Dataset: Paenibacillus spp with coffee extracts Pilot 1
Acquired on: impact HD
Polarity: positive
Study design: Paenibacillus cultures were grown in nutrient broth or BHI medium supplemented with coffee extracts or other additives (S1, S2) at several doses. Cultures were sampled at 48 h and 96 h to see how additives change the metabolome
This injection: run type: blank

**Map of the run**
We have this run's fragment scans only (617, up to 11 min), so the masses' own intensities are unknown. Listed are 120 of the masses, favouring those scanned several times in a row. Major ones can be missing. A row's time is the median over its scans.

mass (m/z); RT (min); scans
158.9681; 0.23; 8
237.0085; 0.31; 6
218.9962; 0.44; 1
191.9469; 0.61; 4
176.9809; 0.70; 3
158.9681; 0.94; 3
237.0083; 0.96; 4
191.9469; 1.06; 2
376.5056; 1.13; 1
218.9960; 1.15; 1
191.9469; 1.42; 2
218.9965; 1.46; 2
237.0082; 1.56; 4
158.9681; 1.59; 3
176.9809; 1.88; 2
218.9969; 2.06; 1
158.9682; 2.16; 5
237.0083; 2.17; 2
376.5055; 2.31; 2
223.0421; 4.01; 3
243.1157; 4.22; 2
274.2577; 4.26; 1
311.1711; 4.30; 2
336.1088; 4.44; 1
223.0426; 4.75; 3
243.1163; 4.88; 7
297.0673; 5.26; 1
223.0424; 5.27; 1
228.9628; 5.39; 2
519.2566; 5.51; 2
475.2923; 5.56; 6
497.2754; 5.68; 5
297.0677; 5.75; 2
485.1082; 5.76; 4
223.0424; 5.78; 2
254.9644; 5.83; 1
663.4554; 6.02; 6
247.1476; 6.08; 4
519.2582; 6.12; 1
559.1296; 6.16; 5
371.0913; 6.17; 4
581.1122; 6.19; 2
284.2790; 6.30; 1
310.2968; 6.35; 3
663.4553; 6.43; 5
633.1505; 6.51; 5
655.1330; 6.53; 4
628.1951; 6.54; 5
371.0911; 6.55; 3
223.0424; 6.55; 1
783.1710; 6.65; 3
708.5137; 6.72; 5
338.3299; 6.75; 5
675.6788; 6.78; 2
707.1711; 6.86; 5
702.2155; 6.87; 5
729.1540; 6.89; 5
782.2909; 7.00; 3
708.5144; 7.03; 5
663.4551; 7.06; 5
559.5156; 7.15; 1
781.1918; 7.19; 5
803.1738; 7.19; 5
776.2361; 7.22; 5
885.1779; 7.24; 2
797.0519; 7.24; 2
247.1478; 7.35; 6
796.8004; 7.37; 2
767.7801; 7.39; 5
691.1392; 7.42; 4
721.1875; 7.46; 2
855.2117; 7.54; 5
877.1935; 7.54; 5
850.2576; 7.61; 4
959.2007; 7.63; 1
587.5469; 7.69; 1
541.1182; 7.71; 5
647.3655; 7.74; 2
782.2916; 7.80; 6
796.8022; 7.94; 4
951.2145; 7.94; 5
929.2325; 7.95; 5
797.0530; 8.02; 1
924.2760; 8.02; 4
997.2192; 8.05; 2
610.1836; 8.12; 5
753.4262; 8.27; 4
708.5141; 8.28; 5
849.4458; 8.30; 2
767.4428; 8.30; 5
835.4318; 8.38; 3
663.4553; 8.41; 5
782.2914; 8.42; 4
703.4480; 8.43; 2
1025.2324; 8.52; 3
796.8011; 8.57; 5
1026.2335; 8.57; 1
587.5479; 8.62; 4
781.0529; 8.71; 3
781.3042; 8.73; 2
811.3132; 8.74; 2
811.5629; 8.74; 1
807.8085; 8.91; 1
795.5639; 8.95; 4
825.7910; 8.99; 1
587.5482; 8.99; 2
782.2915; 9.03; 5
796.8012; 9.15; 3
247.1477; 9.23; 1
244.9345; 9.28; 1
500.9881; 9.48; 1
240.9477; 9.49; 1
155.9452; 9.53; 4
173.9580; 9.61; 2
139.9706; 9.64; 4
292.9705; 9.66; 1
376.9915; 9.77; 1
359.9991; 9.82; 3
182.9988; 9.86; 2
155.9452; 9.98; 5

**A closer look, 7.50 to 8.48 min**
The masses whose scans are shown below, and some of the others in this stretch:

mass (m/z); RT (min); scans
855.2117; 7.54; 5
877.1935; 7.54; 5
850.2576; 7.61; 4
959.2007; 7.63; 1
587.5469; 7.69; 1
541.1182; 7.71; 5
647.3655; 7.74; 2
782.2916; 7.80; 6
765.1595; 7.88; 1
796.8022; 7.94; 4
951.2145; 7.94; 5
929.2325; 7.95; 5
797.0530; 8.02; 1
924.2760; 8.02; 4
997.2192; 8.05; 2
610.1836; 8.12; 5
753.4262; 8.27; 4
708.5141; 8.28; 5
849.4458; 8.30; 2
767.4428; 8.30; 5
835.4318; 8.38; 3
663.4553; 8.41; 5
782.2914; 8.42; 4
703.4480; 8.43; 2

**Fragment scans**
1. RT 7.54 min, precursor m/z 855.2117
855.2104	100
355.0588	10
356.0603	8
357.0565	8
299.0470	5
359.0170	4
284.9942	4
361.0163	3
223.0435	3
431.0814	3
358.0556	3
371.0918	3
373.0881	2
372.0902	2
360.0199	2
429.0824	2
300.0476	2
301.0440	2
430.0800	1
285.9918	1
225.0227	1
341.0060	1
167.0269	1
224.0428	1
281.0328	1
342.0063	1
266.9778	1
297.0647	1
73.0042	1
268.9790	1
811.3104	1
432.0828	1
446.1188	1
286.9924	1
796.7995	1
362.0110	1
Best ion formula, uncertain: C42H40NaO18+. This scan alone may not settle the call.
Peaks:
  m/z 855.2104 C42H40NaO18+ (precursor)
  m/z 429.0824 C21H17O10+
  m/z 373.0881 C17H18NaO8+
  m/z 371.0918 C23H15O5+
  m/z 361.0163 C14H10NaO10+
  m/z 357.0565 C16H14NaO8+
  m/z 342.0063 C9H10O14+•
  m/z 285.9918 C8H7NaO10+•
  m/z 223.0435 C5H12NaO8+

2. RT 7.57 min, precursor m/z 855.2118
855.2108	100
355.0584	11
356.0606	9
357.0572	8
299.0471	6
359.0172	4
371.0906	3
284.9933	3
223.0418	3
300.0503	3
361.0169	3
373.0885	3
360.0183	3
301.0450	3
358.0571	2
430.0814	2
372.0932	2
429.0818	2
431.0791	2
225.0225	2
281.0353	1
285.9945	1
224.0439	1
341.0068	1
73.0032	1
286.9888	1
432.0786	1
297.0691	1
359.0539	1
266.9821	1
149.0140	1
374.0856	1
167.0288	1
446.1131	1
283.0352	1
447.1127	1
Best ion formula, uncertain: C42H40NaO18+. This scan alone may not settle the call.
Peaks:
  m/z 855.2108 C42H40NaO18+ (precursor)
  m/z 431.0791 C15H20NaO13+
  m/z 429.0818 C21H17O10+
  m/z 373.0885 C17H18NaO8+
  m/z 361.0169 C14H10NaO10+
  m/z 357.0572 C16H14NaO8+
  m/z 223.0418 C5H12NaO8+

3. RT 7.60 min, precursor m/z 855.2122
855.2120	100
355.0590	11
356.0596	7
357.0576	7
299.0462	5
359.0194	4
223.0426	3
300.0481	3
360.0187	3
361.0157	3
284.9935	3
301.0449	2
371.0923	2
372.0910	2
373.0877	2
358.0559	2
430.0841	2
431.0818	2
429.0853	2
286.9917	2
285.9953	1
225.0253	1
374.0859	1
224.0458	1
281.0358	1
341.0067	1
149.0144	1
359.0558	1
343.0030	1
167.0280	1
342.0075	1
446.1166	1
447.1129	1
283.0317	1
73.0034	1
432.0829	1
Best ion formula, uncertain: C42H40NaO18+. This scan alone may not settle the call.
Peaks:
  m/z 855.2120 C42H40NaO18+ (precursor)
  m/z 429.0853 C12H22NaO15+
  m/z 374.0859 C15H18O11+•
  m/z 371.0923 C23H15O5+
  m/z 361.0157 C14H10NaO10+
  m/z 359.0558 C21H11O6+
  m/z 357.0576 C16H14NaO8+
  m/z 300.0481 C12H12O9+•
  m/z 285.9953 C10H6O10+•
  m/z 225.0253 C6H9O9+
  m/z 223.0426 C5H12NaO8+

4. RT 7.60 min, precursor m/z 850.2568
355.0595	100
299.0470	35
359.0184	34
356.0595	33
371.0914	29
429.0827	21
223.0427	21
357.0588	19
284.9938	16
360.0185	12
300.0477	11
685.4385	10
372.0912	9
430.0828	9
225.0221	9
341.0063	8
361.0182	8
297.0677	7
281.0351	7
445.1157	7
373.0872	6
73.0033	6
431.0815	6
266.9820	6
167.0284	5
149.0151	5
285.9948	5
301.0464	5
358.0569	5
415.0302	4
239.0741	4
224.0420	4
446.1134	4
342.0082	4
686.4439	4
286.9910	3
Best ion formula, uncertain: C42H44NO18+. Another ion of the same compound would help confirm this.
Peaks:
  m/z 446.1134 C14H24NO15+
  m/z 431.0815 C17H19O13+
  m/z 430.0828 C13H20NO15+
  m/z 429.0827 C21H17O10+
  m/z 415.0302 C19H11O11+
  m/z 372.0912 C15H18NO10+
  m/z 371.0914 C23H15O5+
  m/z 361.0182 C16H9O10+
  m/z 360.0185 C12H10NO12+
  m/z 358.0569 C17H12NO8+
  m/z 357.0588 C18H13O8+
  m/z 356.0595 C14H14NO10+

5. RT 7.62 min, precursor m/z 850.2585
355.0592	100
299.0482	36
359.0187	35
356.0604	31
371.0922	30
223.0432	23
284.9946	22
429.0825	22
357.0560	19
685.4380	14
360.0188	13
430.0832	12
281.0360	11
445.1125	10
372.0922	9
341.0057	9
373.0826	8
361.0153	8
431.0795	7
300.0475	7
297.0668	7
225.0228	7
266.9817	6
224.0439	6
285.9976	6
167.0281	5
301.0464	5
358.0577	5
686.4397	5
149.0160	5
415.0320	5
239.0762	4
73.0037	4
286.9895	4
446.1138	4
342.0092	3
Best ion formula, uncertain: C42H44NO18+. Another ion of the same compound would help confirm this.
Peaks:
  m/z 445.1125 C22H21O10+
  m/z 430.0832 C13H20NO15+
  m/z 429.0825 C21H17O10+
  m/z 372.0922 C15H18NO10+
  m/z 371.0922 C23H15O5+
  m/z 360.0188 C12H10NO12+
  m/z 239.0762 C8H15O8+

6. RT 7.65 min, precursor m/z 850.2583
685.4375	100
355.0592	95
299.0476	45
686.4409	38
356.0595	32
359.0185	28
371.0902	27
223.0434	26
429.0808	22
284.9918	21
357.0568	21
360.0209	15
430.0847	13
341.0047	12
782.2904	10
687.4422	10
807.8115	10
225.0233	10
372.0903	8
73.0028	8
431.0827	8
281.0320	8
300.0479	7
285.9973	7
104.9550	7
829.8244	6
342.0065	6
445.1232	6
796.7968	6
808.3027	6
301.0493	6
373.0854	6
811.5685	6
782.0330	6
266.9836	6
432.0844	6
Best ion formula, uncertain: C42H44NO18+. Another ion of the same compound would help confirm this.
Peaks:
  m/z 445.1232 C33H17O2+
  m/z 432.0844 C9H22NO18+
  m/z 431.0827 C17H19O13+
  m/z 429.0808 C21H17O10+
  m/z 371.0902 C23H15O5+
  m/z 360.0209 C12H10NO12+
  m/z 356.0595 C14H14NO10+
  m/z 225.0233 C6H9O9+

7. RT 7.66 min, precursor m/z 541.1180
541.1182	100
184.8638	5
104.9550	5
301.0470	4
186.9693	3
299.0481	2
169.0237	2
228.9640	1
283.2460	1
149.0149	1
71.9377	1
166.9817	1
Likely inorganic or metal-containing ion.

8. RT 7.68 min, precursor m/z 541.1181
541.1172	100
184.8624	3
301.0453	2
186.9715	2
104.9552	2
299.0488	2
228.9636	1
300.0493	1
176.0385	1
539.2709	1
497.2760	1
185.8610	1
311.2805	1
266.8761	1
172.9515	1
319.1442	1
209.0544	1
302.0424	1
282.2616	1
Likely inorganic or metal-containing ion. This scan alone may not settle the call.

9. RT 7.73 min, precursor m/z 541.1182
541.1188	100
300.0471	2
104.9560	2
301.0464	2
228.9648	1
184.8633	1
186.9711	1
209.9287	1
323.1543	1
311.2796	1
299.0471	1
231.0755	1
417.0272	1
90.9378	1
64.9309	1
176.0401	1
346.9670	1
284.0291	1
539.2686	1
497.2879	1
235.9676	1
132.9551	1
Likely inorganic or metal-containing ion. This scan alone may not settle the call.

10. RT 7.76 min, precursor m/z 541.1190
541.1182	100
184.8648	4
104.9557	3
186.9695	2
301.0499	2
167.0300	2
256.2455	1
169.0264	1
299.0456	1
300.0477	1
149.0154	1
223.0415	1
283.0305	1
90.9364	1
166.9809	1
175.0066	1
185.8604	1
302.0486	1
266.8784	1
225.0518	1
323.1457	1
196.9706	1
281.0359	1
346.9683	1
Likely inorganic or metal-containing ion. This scan alone may not settle the call.

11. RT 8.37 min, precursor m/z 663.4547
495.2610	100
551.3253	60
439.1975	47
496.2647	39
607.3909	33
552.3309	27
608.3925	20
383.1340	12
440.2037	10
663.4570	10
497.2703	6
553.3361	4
Best ion formula, uncertain: C42H64O4P+. This spectrum alone may not be enough to confirm it.

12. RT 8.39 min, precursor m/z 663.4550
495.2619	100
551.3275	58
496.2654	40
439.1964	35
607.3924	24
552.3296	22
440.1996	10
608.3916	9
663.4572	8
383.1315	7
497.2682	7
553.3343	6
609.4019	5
Best ion formula, uncertain: C42H64O4P+. This spectrum alone may not be enough to confirm it.

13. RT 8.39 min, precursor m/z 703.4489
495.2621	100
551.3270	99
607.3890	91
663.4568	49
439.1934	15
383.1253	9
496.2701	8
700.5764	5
Best ion formula, uncertain: C42H65NaO5P+.
Peaks:
  m/z 663.4568 C42H64O4P+
  m/z 495.2621 C28H41NaO4P+

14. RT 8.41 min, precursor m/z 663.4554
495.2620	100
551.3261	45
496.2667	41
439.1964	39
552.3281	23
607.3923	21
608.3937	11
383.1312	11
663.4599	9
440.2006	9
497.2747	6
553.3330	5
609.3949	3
Best ion formula, uncertain: C42H64O4P+. This spectrum alone may not be enough to confirm it.

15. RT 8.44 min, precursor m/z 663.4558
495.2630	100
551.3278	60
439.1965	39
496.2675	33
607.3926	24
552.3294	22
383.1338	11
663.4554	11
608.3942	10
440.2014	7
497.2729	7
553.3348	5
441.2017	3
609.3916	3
Best ion formula, uncertain: C42H64O4P+. This spectrum alone may not be enough to confirm it.

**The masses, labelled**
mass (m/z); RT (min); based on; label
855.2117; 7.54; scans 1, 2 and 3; tentatively C42H40NaO18+
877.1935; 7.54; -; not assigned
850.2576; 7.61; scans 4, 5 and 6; tentatively C42H44NO18+
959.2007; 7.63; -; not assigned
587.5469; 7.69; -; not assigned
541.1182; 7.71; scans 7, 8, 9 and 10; probably an inorganic or metal-containing ion
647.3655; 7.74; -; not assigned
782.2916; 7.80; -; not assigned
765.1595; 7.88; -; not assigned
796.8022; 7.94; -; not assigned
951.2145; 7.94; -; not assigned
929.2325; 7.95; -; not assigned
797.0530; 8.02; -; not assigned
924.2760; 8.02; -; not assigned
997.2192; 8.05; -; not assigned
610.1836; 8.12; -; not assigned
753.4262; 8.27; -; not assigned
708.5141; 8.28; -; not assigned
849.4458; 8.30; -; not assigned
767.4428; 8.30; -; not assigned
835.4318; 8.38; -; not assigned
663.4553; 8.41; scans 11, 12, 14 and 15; tentatively C42H64O4P+
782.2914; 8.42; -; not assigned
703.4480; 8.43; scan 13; tentatively C42H65NaO5P+